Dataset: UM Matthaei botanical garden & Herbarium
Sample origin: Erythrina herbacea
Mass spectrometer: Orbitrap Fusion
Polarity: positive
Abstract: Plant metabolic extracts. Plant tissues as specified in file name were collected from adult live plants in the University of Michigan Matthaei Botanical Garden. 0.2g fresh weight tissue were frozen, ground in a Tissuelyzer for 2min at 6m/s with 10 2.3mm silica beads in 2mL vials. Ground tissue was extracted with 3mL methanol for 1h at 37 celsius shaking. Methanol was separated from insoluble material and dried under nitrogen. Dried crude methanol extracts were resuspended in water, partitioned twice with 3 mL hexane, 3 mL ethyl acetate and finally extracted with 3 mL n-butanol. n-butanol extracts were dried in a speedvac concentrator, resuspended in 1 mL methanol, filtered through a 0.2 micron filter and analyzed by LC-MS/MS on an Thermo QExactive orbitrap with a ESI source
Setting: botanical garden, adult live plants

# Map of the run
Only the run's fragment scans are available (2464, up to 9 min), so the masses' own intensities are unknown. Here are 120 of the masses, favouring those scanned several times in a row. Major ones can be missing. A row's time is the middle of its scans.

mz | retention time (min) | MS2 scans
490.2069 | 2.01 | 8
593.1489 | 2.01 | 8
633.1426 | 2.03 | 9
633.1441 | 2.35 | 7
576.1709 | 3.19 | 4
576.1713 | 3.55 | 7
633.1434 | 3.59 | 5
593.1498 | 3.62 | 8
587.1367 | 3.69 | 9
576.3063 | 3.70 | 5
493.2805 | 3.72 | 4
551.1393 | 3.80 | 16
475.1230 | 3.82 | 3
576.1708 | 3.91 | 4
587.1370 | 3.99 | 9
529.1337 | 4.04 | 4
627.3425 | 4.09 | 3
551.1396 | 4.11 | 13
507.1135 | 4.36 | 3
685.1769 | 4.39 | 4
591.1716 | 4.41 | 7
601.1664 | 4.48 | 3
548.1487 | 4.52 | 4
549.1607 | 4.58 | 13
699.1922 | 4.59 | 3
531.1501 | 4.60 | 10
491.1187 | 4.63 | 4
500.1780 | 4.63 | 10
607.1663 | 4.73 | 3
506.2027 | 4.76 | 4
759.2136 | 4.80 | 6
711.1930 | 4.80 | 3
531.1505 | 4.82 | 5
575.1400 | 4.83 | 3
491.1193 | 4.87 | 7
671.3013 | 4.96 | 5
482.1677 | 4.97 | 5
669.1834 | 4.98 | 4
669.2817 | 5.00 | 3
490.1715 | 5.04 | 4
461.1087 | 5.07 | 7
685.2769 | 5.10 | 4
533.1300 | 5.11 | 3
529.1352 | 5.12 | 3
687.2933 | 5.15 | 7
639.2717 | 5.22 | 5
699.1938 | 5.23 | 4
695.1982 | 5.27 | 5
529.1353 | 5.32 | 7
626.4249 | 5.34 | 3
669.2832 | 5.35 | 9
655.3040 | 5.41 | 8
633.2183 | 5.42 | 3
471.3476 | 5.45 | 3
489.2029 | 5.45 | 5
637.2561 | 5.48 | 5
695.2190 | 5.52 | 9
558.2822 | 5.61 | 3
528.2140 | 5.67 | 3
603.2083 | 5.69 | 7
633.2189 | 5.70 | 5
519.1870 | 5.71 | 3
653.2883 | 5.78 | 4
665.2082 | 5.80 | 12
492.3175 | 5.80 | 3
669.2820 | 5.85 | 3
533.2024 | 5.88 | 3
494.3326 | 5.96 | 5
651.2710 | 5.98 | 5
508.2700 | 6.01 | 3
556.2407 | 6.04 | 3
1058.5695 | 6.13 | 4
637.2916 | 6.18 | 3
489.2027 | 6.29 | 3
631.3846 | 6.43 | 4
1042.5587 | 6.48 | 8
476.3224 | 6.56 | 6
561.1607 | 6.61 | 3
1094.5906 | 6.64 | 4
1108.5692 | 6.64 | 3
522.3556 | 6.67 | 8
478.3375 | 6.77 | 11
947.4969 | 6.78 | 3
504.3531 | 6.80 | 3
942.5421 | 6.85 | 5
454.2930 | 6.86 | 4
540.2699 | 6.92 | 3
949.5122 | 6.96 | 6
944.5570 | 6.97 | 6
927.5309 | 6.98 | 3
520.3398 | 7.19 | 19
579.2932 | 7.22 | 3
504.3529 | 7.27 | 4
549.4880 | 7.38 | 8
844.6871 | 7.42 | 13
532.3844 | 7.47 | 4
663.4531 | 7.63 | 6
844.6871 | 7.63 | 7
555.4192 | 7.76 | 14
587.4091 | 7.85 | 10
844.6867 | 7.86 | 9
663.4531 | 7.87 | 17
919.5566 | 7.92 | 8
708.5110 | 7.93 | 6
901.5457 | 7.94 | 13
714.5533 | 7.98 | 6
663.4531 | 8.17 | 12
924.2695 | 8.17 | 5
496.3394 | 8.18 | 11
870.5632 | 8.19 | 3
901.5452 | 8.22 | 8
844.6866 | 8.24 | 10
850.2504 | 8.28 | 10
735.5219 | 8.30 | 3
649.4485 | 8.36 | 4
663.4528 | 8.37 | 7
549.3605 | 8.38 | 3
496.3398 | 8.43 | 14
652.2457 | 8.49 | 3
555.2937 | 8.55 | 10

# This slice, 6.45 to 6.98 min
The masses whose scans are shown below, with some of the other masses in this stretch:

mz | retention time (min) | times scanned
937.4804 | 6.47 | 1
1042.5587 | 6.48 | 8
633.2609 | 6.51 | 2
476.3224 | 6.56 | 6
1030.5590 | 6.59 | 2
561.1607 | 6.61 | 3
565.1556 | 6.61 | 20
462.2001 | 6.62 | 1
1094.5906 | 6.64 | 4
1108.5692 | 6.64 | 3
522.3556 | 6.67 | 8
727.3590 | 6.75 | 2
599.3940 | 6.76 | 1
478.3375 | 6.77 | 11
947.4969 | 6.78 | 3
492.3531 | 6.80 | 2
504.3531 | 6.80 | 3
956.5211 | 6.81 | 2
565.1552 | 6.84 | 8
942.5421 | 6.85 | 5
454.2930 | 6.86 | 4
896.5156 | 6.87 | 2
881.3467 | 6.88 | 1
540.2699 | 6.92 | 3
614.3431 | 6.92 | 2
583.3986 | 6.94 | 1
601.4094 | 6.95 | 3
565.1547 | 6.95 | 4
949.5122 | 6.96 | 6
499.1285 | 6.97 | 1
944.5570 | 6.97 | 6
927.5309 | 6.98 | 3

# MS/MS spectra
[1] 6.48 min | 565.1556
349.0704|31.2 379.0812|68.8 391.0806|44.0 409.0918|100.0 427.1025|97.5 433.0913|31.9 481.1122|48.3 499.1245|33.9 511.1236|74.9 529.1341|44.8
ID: Level 2: Isoschaftoside | C26H28O14 | [M+H]+ | O=c1cc(-c2ccc(O)cc2)oc2c(C3OC(CO)C(O)C(O)C3O)c(O)c(C3OCC(O)C(O)C3O)c(O)c12 The isomer Schaftoside (O=c1cc(-c2ccc(O)cc2)oc2c(C3OCC(O)C(O)C3O)c(O)c(C3OC(CO)C(O)C(O)C3O)c(O)c12) fits about as well.
Peak assignments: 427.1025 = C22H19O9+; 433.0913 = C24H17O8+; 481.1122 = C25H21O10+; 499.1245 = C25H23O11+; 511.1236 = C26H23O11+ (loss of 3 H2O); 529.1341 = C26H25O12+ (loss of 2 H2O)

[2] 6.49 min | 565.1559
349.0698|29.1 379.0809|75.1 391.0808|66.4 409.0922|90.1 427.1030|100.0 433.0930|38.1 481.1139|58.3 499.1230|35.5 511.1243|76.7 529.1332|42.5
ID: [M+H]+, C26H28O14, O=c1cc(-c2ccc(O)cc2)oc2c(C3OC(CO)C(O)C(O)C3O)c(O)c(C3OCC(O)C(O)C3O)c(O)c12, Isoschaftoside [level 2] The isomer Schaftoside (O=c1cc(-c2ccc(O)cc2)oc2c(C3OCC(O)C(O)C3O)c(O)c(C3OC(CO)C(O)C(O)C3O)c(O)c12) fits about as well.
Peak assignments: 427.1030 = C22H19O9+; 433.0930 = C24H17O8+; 481.1139 = C25H21O10+; 499.1230 = C25H23O11+; 511.1243 = C26H23O11+ (loss of 3 H2O); 529.1332 = C26H25O12+ (loss of 2 H2O)

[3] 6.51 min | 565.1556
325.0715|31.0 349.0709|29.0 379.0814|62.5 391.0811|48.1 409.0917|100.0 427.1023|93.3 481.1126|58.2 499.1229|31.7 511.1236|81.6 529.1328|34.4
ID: C26H28O14, seen as [M+H]+. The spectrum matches Isoschaftoside, Oc1ccc(-c2cc(=O)c3c(O)c(C4OCC(O)C(O)C4O)c(O)c(C4OC(CO)C(O)C(O)C4O)c3o2)cc1 (MSI level 2). Could also be Schaftoside (O=c1cc(-c2ccc(O)cc2)oc2c(C3OCC(O)C(O)C3O)c(O)c(C3OC(CO)C(O)C(O)C3O)c(O)c12).
Peak assignments: 325.0715 = C18H13O6+; 427.1023 = C22H19O9+; 481.1126 = C25H21O10+; 499.1229 = C25H23O11+; 511.1236 = C26H23O11+ (loss of 3 H2O)

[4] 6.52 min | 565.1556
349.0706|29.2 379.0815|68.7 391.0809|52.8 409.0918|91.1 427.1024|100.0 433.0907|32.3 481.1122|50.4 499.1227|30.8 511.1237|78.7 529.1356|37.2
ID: Neutral formula C26H28O14 ([M+H]+); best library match Isoschaftoside, SMILES O=c1cc(-c2ccc(O)cc2)oc2c(C3OC(CO)C(O)C(O)C3O)c(O)c(C3OCC(O)C(O)C3O)c(O)c12. Could also be Schaftoside (O=c1cc(-c2ccc(O)cc2)oc2c(C3OCC(O)C(O)C3O)c(O)c(C3OC(CO)C(O)C(O)C3O)c(O)c12).
Peak assignments: 427.1024 = C22H19O9+; 481.1122 = C25H21O10+; 499.1227 = C25H23O11+; 511.1237 = C26H23O11+ (loss of 3 H2O); 529.1356 = C26H25O12+ (loss of 2 H2O)

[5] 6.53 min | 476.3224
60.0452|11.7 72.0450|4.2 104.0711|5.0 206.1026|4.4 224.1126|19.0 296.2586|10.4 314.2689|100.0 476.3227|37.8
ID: Mass differences fit C6H12O6 to 296.2586. Ranked ion formulas (unconfirmed): C24H46NO8+, score 0.75. Top candidate: [M+H]+ of C24H45NO8. Under C24H46NO8+: peaks explained: 314.2689 C18H36NO3+, 296.2586 C18H34NO2+, 224.1126 C8H18NO6+, 206.1026 C8H16NO5+, 104.0711 C4H10NO2+, 72.0450 C3H6NO+, 60.0452 C2H6NO+. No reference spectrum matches.

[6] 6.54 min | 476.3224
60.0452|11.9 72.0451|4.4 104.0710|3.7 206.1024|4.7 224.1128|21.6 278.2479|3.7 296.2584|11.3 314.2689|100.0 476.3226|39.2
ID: Ranked ion formulas (unconfirmed): C24H46NO8+, score 0.77. Top candidate: [M+H]+ of C24H45NO8. Under C24H46NO8+: fragment formulas: 314.2689 C18H36NO3+, 296.2584 C18H34NO2+, 224.1128 C8H18NO6+, 206.1024 C8H16NO5+, 72.0451 C3H6NO+, 60.0452 C2H6NO+. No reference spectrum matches.

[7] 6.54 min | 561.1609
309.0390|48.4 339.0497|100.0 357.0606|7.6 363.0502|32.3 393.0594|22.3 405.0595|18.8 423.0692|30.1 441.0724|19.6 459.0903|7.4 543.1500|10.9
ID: Tentatively Apimaysin, CC1OC(c2c(O)cc3oc(-c4ccc(O)cc4)cc(=O)c3c2O)C(OC2OC(C)C(O)C(O)C2O)C(O)C1=O or a related isomer (C27H28O13, [M+H]+). This scan alone may not settle the call. Estimated probability 0.65.
Chance of each structure for C27H28O13 [M+H]+: Apimaysin, CC1OC(c2c(O)cc3oc(-c4ccc(O)cc4)cc(=O)c3c2O)C(OC2OC(C)C(O)C(O)C2O)C(O)C1=O 0.31; CC1OC(c2c(O)cc(O)c3c(=O)cc(-c4ccc(O)cc4)oc23)C(OC2OC(C)C(O)C(O)C2O)C(=O)C1O 0.21; not listed 0.48
Peak assignments: 309.0390 = C17H9O6+; 339.0497 = C18H11O7+; 357.0606 = C18H13O8+; 543.1500 = C27H27O12+ (loss of H2O)

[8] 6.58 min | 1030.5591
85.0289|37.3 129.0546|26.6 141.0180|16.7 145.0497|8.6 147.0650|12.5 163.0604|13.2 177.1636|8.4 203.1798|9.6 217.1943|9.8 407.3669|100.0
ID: Likely formula C51H80O20 ([M+NH4]+, ion C51H84NO20+). Estimated probability 0.80. Likely class: Prenol lipids.
Peak assignments: 85.0289 = C4H5O2+; 129.0546 = C6H9O3+; 141.0180 = C6H5O4+; 145.0497 = C6H9O4+; 147.0650 = C6H11O4+; 163.0604 = C6H11O5+; 177.1636 = C13H21+; 203.1798 = C15H23+; 217.1943 = C16H25+; 407.3669 = C30H47+

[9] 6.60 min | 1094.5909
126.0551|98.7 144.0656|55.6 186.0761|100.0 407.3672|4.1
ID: Tentative composition C56H88NO20+. This ion alone may not settle the call. Estimated probability 0.60.
Peak assignments: 126.0551 = C6H8NO2+; 144.0656 = C6H10NO3+; 186.0761 = C8H12NO4+; 407.3672 = C30H47+

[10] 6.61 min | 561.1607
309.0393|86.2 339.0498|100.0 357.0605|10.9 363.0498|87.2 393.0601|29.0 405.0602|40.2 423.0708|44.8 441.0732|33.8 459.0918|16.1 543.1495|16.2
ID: The ion is C27H29O13+. This scan alone may not settle the call. Some main peaks are unassigned, so the spectrum may be mixed.

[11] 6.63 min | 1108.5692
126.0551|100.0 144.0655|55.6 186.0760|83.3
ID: Tentative composition C54H87NNaO21+. This ion alone may not settle the call. Estimated probability 0.80.
Peak assignments: 126.0551 = C6H8NO2+; 144.0655 = C6H10NO3+; 186.0760 = C8H12NO4+

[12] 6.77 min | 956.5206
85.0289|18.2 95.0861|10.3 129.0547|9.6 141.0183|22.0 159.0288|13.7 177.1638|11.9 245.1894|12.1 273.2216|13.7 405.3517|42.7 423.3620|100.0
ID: Tentatively CC1OC(OC2C(OC3C(OC4CCC5(C)C(CCC6(C)C5C=CC5=C7CC(C)(C)CC(O)C7(C)CCC56C)C4(C)C)OC(C(=O)O)C(O)C3O)OC(C(=O)O)C(O)C2O)C(O)C(O)C1O or a related isomer (C48H74O18, [M+NH4]+). Estimated probability 0.51.
Chance of each structure for C48H74O18 [M+NH4]+: CC1OC(OC2C(OC3C(OC4CCC5(C)C(CCC6(C)C5C=CC5=C7CC(C)(C)CC(O)C7(C)CCC56C)C4(C)C)OC(C(=O)O)C(O)C3O)OC(C(=O)O)C(O)C2O)C(O)C(O)C1O 0.14; CC1OC(OC2C(OC3C(OC4CCC5(C)C(CCC6(C)C5C=CC5=C7CC(C)(C)C(O)CC7(C)CCC56C)C4(C)C)OC(C(=O)O)C(O)C3O)OC(C(=O)O)C(O)C2O)C(O)C(O)C1O 0.07; not listed 0.79
Peak assignments: 85.0289 = C4H5O2+; 95.0861 = C7H11+; 129.0547 = C6H9O3+; 141.0183 = C6H5O4+; 159.0288 = C6H7O5+; 177.1638 = C13H21+; 245.1894 = C17H25O+; 273.2216 = C19H29O+; 405.3517 = C30H45+; 423.3620 = C30H47O+

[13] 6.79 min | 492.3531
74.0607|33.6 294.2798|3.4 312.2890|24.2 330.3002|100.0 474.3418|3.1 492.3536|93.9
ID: Likely formula C25H49NO8 ([M+H]+, ion C25H50NO8+). Estimated probability 0.88. Likely class: Fatty Acyls.
Peak assignments: 74.0607 = C3H8NO+; 330.3002 = C19H40NO3+; 492.3536 = C25H50NO8+ precursor

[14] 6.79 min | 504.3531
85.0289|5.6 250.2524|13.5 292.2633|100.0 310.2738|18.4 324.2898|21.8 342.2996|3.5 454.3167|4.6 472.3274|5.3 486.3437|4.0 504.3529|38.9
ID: Likely the lipid HexCer 20:1;O2 (C26H49NO8, [M+H]+). Estimated probability 0.76.
Peak assignments: 85.0289 = C4H5O2+; 250.2524 = C17H32N+; 292.2633 = C19H34NO+; 310.2738 = C19H36NO2+; 324.2898 = C20H38NO2+; 454.3167 = C25H44NO6+; 472.3274 = C25H46NO7+ (loss of CH4O); 504.3529 = C26H50NO8+ precursor

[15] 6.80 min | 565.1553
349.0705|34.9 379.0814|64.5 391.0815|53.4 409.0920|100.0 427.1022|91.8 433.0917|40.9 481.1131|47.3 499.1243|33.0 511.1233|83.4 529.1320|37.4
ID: [M+H]+, C26H28O14, O=c1cc(-c2ccc(O)cc2)oc2c(C3OC(CO)C(O)C(O)C3O)c(O)c(C3OCC(O)C(O)C3O)c(O)c12, Isoschaftoside [level 2] Ambiguous: Schaftoside (O=c1cc(-c2ccc(O)cc2)oc2c(C3OCC(O)C(O)C3O)c(O)c(C3OC(CO)C(O)C(O)C3O)c(O)c12) fits too.
Peak assignments: 427.1022 = C22H19O9+; 433.0917 = C24H17O8+; 481.1131 = C25H21O10+; 499.1243 = C25H23O11+; 511.1233 = C26H23O11+ (loss of 3 H2O)

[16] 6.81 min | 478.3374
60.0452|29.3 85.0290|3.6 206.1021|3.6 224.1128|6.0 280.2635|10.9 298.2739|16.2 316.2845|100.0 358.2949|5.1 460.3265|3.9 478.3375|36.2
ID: Tentatively the lipid HexCer 18:0;O2 (C24H47NO8, [M+H]+). Estimated probability 0.62.
Peak assignments: 60.0452 = C2H6NO+; 224.1128 = C8H18NO6+; 280.2635 = C18H34NO+; 298.2739 = C18H36NO2+; 316.2845 = C18H38NO3+; 358.2949 = C20H40NO4+; 478.3375 = C24H48NO8+ precursor

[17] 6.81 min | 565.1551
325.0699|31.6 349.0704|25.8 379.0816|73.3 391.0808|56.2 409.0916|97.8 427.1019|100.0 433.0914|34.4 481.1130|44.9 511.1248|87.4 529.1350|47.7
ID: Putatively Isoschaftoside (C26H28O14, [M+H]+): O=c1cc(-c2ccc(O)cc2)oc2c(C3OC(CO)C(O)C(O)C3O)c(O)c(C3OCC(O)C(O)C3O)c(O)c12 Alternative with the same formula: Schaftoside (O=c1cc(-c2ccc(O)cc2)oc2c(C3OCC(O)C(O)C3O)c(O)c(C3OC(CO)C(O)C(O)C3O)c(O)c12).
Peak assignments: 427.1019 = C22H19O9+; 433.0914 = C24H17O8+; 481.1130 = C25H21O10+; 511.1248 = C26H23O11+ (loss of 3 H2O); 529.1350 = C26H25O12+ (loss of 2 H2O)

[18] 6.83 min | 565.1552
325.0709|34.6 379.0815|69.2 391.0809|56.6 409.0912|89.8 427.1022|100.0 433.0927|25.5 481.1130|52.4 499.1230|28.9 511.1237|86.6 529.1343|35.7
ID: C26H28O14, seen as [M+H]+. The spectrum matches Isoschaftoside, C1(O)C(O)C(CO)OC(c2c(O)c(C3OCC(O)C(O)C3O)c(O)c3c(=O)cc(-c4ccc(O)cc4)oc23)C1O (MSI level 2). The isomer Schaftoside (O=c1cc(-c2ccc(O)cc2)oc2c(C3OCC(O)C(O)C3O)c(O)c(C3OC(CO)C(O)C(O)C3O)c(O)c12) fits about as well.
Peak assignments: 325.0709 = C18H13O6+; 427.1022 = C22H19O9+; 433.0927 = C24H17O8+; 481.1130 = C25H21O10+; 499.1230 = C25H23O11+; 511.1237 = C26H23O11+ (loss of 3 H2O); 529.1343 = C26H25O12+ (loss of 2 H2O)

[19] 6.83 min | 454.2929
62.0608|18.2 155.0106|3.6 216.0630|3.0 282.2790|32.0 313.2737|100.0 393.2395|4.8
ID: Fragments are those of a lysophosphatidylethanolamine. Mass fits LPE 16:0, C21H44NO7P, as [M+H]+.
Peak assignments: 62.0608 = C2H8NO+; 282.2790 = C18H36NO+; 313.2737 = C19H37O3+; 393.2395 = C19H38O6P+ (loss of C2H7NO)

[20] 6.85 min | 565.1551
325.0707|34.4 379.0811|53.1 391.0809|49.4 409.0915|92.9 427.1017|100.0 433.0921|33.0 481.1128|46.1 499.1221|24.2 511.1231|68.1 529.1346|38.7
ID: Isoschaftoside, C26H28O14, [M+H]+, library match (level 2). SMILES O=c1cc(-c2ccc(O)cc2)oc2c(C3OC(CO)C(O)C(O)C3O)c(O)c(C3OCC(O)C(O)C3O)c(O)c12 Alternative with the same formula: Schaftoside (O=c1cc(-c2ccc(O)cc2)oc2c(C3OCC(O)C(O)C3O)c(O)c(C3OC(CO)C(O)C(O)C3O)c(O)c12).
Peak assignments: 325.0707 = C18H13O6+; 427.1017 = C22H19O9+; 433.0921 = C24H17O8+; 481.1128 = C25H21O10+; 511.1231 = C26H23O11+ (loss of 3 H2O); 529.1346 = C26H25O12+ (loss of 2 H2O)

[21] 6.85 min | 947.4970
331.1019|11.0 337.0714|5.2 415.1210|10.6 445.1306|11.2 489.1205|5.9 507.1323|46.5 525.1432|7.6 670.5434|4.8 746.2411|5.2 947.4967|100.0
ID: Likely formula C48H76O17 ([M+Na]+, ion C48H76NaO17+). Estimated probability 0.96.
Chance of each structure for C48H76O17 [M+Na]+: CC1OC(OC2C(OC3C(OC4CCC5(C)C(CCC6(C)C5CC=C5C7CC(C)(C)CC(=O)C7(C)CCC56C)C4(C)C)OC(C(=O)O)C(O)C3O)OC(CO)C(O)C2O)C(O)C(O)C1O 0.47; not listed 0.53
Peak assignments: 331.1019 = C14H19O9+; 337.0714 = C19H13O6+; 415.1210 = C16H24NaO11+; 489.1205 = C18H26NaO14+; 507.1323 = C18H28NaO15+; 525.1432 = C18H30NaO16+; 947.4967 = C48H76NaO17+ precursor

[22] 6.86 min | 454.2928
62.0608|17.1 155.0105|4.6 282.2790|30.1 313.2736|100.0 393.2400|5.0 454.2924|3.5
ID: Fragments are those of a lysophosphatidylethanolamine. Mass fits LPE 16:0, C21H44NO7P, as [M+H]+.
Peak assignments: 62.0608 = C2H8NO+; 155.0105 = C3H8O5P+; 282.2790 = C18H36NO+; 313.2736 = C19H37O3+; 393.2400 = C19H38O6P+ (loss of C2H7NO); 454.2924 = C21H45NO7P+ precursor

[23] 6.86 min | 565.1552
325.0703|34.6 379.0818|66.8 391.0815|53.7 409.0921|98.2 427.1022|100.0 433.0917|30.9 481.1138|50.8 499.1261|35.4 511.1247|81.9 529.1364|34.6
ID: Isoschaftoside, C26H28O14, [M+H]+, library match (level 2). SMILES O=c1cc(-c2ccc(O)cc2)oc2c(C3OC(CO)C(O)C(O)C3O)c(O)c(C3OCC(O)C(O)C3O)c(O)c12 Alternative with the same formula: Schaftoside (O=c1cc(-c2ccc(O)cc2)oc2c(C3OCC(O)C(O)C3O)c(O)c(C3OC(CO)C(O)C(O)C3O)c(O)c12).
Peak assignments: 325.0703 = C18H13O6+; 427.1022 = C22H19O9+; 433.0917 = C24H17O8+; 481.1138 = C25H21O10+; 511.1247 = C26H23O11+ (loss of 3 H2O)

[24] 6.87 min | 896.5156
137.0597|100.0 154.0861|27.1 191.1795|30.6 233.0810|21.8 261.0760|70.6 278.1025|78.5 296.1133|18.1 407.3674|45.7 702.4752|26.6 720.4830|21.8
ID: Small ions: 154.0861 C8H12NO2+, 137.0597 C8H9O2+. No confident formula. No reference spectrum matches.

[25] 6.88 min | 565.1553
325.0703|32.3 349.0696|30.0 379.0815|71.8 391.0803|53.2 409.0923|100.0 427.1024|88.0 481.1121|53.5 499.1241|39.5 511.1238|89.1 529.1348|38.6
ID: [M+H]+ of Isoschaftoside (C26H28O14); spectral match. O=c1cc(-c2ccc(O)cc2)oc2c(C3OC(CO)C(O)C(O)C3O)c(O)c(C3OCC(O)C(O)C3O)c(O)c12 The isomer Schaftoside (O=c1cc(-c2ccc(O)cc2)oc2c(C3OCC(O)C(O)C3O)c(O)c(C3OC(CO)C(O)C(O)C3O)c(O)c12) fits about as well.
Peak assignments: 325.0703 = C18H13O6+; 427.1024 = C22H19O9+; 481.1121 = C25H21O10+; 499.1241 = C25H23O11+; 511.1238 = C26H23O11+ (loss of 3 H2O); 529.1348 = C26H25O12+ (loss of 2 H2O)

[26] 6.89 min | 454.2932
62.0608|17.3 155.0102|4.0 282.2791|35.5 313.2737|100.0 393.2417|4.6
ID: Fragments are those of a lysophosphatidylethanolamine. Mass fits LPE 16:0, C21H44NO7P, as [M+H]+.
Peak assignments: 62.0608 = C2H8NO+; 282.2791 = C18H36NO+; 313.2737 = C19H37O3+; 393.2417 = C19H38O6P+ (loss of C2H7NO)

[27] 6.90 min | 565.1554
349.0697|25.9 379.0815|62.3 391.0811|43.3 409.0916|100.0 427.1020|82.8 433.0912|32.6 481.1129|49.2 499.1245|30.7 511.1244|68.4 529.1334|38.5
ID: Isoschaftoside, C26H28O14, [M+H]+, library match (level 2). SMILES O=c1cc(-c2ccc(O)cc2)oc2c(C3OC(CO)C(O)C(O)C3O)c(O)c(C3OCC(O)C(O)C3O)c(O)c12 The isomer Schaftoside (O=c1cc(-c2ccc(O)cc2)oc2c(C3OCC(O)C(O)C3O)c(O)c(C3OC(CO)C(O)C(O)C3O)c(O)c12) fits about as well.
Peak assignments: 427.1020 = C22H19O9+; 433.0912 = C24H17O8+; 481.1129 = C25H21O10+; 499.1245 = C25H23O11+; 511.1244 = C26H23O11+ (loss of 3 H2O); 529.1334 = C26H25O12+ (loss of 2 H2O)

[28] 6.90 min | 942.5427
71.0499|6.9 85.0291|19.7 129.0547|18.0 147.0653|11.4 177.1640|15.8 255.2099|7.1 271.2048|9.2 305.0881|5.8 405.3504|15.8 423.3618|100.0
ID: Comes out with scan 21, and the two masses fit one molecule, C48H76O17, as [M+Na]+ there and [M+NH4]+ here. Tentatively CC1OC(OC2C(OC3C(OC4CCC5(C)C(CCC6(C)C5CC=C5C7CC(C)(C)CC(=O)C7(C)CCC56C)C4(C)C)OC(C(=O)O)C(O)C3O)OC(CO)C(O)C2O)C(O)C(O)C1O or a related isomer (C48H76O17, [M+NH4]+). Estimated probability 0.52.
Chance of each structure for C48H76O17 [M+NH4]+: CC1OC(OC2C(OC3C(OC4CCC5(C)C(CCC6(C)C5CC=C5C7CC(C)(C)CC(=O)C7(C)CCC56C)C4(C)C)OC(C(=O)O)C(O)C3O)OC(CO)C(O)C2O)C(O)C(O)C1O 0.35; not listed 0.65
Peak assignments: 71.0499 = C4H7O+; 85.0291 = C4H5O2+; 129.0547 = C6H9O3+; 147.0653 = C6H11O4+; 177.1640 = C13H21+; 423.3618 = C30H47O+

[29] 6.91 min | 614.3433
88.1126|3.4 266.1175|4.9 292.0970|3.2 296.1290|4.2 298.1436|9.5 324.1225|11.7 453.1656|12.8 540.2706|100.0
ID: Ranked ion formulas (unconfirmed): C33H48N3O8+, score 0.21. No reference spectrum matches.

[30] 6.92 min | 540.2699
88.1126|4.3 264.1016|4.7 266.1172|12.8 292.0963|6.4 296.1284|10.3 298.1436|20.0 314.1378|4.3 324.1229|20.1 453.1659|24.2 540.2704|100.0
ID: Ranked ion formulas (unconfirmed): C29H38N3O7+, score 0.84. Top candidate: [M+H]+ of C29H37N3O7. Under C29H38N3O7+: assigned product ions: 453.1659 C24H25N2O7+, 324.1229 C19H18NO4+, 298.1436 C18H20NO3+, 296.1284 C18H18NO3+, 292.0963 C18H14NO3+, 266.1172 C17H16NO2+, 264.1016 C17H14NO2+, 88.1126 C5H14N+. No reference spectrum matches.

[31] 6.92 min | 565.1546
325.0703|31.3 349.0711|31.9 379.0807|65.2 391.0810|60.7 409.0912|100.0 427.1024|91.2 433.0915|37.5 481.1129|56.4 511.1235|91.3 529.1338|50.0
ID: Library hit: Isoschaftoside; C26H28O14; [M+H]+; O=c1cc(-c2ccc(O)cc2)oc2c(C3OC(CO)C(O)C(O)C3O)c(O)c(C3OCC(O)C(O)C3O)c(O)c12. The spectrum does not separate it from Schaftoside (O=c1cc(-c2ccc(O)cc2)oc2c(C3OCC(O)C(O)C3O)c(O)c(C3OC(CO)C(O)C(O)C3O)c(O)c12).
Peak assignments: 325.0703 = C18H13O6+; 427.1024 = C22H19O9+; 433.0915 = C24H17O8+; 481.1129 = C25H21O10+; 511.1235 = C26H23O11+ (loss of 3 H2O); 529.1338 = C26H25O12+ (loss of 2 H2O)

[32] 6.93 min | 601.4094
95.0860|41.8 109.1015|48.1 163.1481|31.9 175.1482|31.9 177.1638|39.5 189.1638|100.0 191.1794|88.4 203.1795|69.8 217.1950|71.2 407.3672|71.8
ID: The ion is C36H57O7+. Estimated probability 0.99.
Peak assignments: 95.0860 = C7H11+; 109.1015 = C8H13+; 163.1481 = C12H19+; 175.1482 = C13H19+; 177.1638 = C13H21+; 189.1638 = C14H21+; 191.1794 = C14H23+; 203.1795 = C15H23+; 217.1950 = C16H25+; 407.3672 = C30H47+

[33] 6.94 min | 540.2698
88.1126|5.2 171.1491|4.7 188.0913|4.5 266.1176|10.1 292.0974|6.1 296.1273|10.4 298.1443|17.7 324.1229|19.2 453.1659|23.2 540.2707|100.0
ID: Small ions: 171.1491 C9H19N2O+, 88.1126 C5H14N+. No confident formula. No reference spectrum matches.

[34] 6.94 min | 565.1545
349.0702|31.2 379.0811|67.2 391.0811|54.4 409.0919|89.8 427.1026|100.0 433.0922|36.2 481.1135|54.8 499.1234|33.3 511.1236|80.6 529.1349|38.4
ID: Level 2: Isoschaftoside | C26H28O14 | [M+H]+ | Oc1c(C2OCC(O)C(O)C2O)c(O)c(C2OC(CO)C(O)C(O)C2O)c2oc(-c3ccc(O)cc3)cc(=O)c12 Could also be Schaftoside (O=c1cc(-c2ccc(O)cc2)oc2c(C3OCC(O)C(O)C3O)c(O)c(C3OC(CO)C(O)C(O)C3O)c(O)c12).
Peak assignments: 427.1026 = C22H19O9+; 433.0922 = C24H17O8+; 481.1135 = C25H21O10+; 499.1234 = C25H23O11+; 511.1236 = C26H23O11+ (loss of 3 H2O); 529.1349 = C26H25O12+ (loss of 2 H2O)

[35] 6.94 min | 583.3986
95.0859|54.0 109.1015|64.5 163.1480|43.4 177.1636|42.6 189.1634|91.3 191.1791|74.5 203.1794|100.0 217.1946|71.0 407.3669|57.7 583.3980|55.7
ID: Tentative composition C36H55O6+. Estimated probability 0.87.
Peak assignments: 95.0859 = C7H11+; 109.1015 = C8H13+; 163.1480 = C12H19+; 177.1636 = C13H21+; 189.1634 = C14H21+; 191.1791 = C14H23+; 203.1794 = C15H23+; 217.1946 = C16H25+; 407.3669 = C30H47+; 583.3980 = C36H55O6+ precursor

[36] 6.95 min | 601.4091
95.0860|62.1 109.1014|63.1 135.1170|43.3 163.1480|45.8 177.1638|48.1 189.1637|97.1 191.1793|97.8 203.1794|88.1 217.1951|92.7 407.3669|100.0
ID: The ion is C36H57O7+. Estimated probability 0.99.
Chance of each structure: CC1(C)CCC2(C(=O)OC3OC(CO)C(O)C(O)C3O)CCC3(C)C(=CCC4C5(C)CCC(O)C(C)(C)C5CCC43C)C2C1 as [M+H-H2O]+ 0.26; Vitalboside A, CC1(C)CCC2(C(=O)O)CCC3(C)C(=CCC4C5(C)CCC(OC6OC(CO)C(O)C(O)C6O)C(C)(C)C5CCC43C)C2C1 as [M+H-H2O]+ 0.03; CC1(C)CCC2(C(=O)O)C(O)CC3(C)C(=CCC4C5(C)CCC(OC(=O)CC(C)(C)C(=O)O)C(C)(C)C5CCC43C)C2C1 as [M+H]+ 0.03; not listed 0.68
Peak assignments: 95.0860 = C7H11+; 109.1014 = C8H13+; 135.1170 = C10H15+; 163.1480 = C12H19+; 177.1638 = C13H21+; 189.1637 = C14H21+; 191.1793 = C14H23+; 203.1794 = C15H23+; 217.1951 = C16H25+; 407.3669 = C30H47+

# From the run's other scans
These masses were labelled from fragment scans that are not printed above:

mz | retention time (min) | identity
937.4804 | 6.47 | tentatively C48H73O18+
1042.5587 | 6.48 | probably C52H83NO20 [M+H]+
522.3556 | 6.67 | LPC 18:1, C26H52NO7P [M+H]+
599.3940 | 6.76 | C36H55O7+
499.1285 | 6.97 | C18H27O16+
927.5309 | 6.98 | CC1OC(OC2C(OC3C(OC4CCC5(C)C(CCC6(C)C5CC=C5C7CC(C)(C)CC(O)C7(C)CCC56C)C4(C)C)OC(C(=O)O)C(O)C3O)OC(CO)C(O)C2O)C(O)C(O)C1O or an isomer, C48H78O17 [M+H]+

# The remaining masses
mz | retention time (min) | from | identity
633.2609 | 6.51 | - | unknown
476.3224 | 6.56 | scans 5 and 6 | unknown
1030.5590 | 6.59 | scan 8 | probably C51H80O20 [M+NH4]+
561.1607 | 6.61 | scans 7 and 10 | tentatively Apimaysin or an isomer, C27H28O13 [M+H]+
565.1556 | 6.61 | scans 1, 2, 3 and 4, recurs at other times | putatively Isoschaftoside or an isomer, C26H28O14 [M+H]+ (perhaps background, or a peak's tail)
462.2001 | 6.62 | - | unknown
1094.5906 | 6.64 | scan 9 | tentatively C56H88NO20+
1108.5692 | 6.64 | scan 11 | tentatively C54H87NNaO21+
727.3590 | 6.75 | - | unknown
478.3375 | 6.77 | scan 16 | tentatively HexCer 18:0;O2, C24H47NO8 [M+H]+
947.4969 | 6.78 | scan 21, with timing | probably [M+Na]+ of the molecule that gives 942.5421 (C48H76O17)
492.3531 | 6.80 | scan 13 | probably C25H49NO8 [M+H]+
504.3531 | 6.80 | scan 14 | likely HexCer 20:1;O2, C26H49NO8 [M+H]+
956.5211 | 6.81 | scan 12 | tentatively CC1OC(OC2C(OC3C(OC4CCC5(C)C(CCC6(C)C5C=CC5=C7CC(C)(C)CC(O)C7(C)CCC56C)C4(C)C)OC(C(=O)O)C(O)C3O)OC(C(=O)O)C(O)C2O)C(O)C(O)C1O or an isomer, C48H74O18 [M+NH4]+
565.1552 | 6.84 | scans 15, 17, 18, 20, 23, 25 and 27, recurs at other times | putatively Isoschaftoside or an isomer, C26H28O14 [M+H]+ (perhaps background, or a peak's tail)
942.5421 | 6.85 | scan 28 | tentatively CC1OC(OC2C(OC3C(OC4CCC5(C)C(CCC6(C)C5CC=C5C7CC(C)(C)CC(=O)C7(C)CCC56C)C4(C)C)OC(C(=O)O)C(O)C3O)OC(CO)C(O)C2O)C(O)C(O)C1O or an isomer, C48H76O17 [M+NH4]+
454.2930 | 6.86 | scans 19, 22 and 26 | LPE 16:0, C21H44NO7P [M+H]+
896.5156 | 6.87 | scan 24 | unknown
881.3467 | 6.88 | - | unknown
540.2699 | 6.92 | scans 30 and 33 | unknown
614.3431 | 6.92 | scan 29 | unknown
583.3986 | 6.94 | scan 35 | tentatively C36H55O6+
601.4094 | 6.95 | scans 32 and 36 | C36H57O7+
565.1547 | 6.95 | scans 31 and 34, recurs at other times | putatively Isoschaftoside or an isomer, C26H28O14 [M+H]+ (perhaps background, or a peak's tail)
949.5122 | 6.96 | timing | probably [M+Na]+ of the molecule that gives 927.5309 (C48H78O17)
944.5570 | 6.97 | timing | probably [M+NH4]+ of the molecule that gives 927.5309 (C48H78O17)

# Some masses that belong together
- At 6.85 min, 2 masses probably come from one molecule, tentatively CC1OC(OC2C(OC3C(OC4CCC5(C)C(CCC6(C)C5CC=C5C7CC(C)(C)CC(=O)C7(C)CCC56C)C4(C)C)OC(C(=O)O)C(O)C3O)OC(CO)C(O)C2O)C(O)C(O)C1O or an isomer (C48H76O17): 942.5421 [M+NH4]+ and 947.4969 [M+Na]+.
- At 6.98 min, 3 masses probably come from one molecule, CC1OC(OC2C(OC3C(OC4CCC5(C)C(CCC6(C)C5CC=C5C7CC(C)(C)CC(O)C7(C)CCC56C)C4(C)C)OC(C(=O)O)C(O)C3O)OC(CO)C(O)C2O)C(O)C(O)C1O or an isomer (C48H78O17): 927.5309 [M+H]+, 949.5122 [M+Na]+ and 944.5570 [M+NH4]+.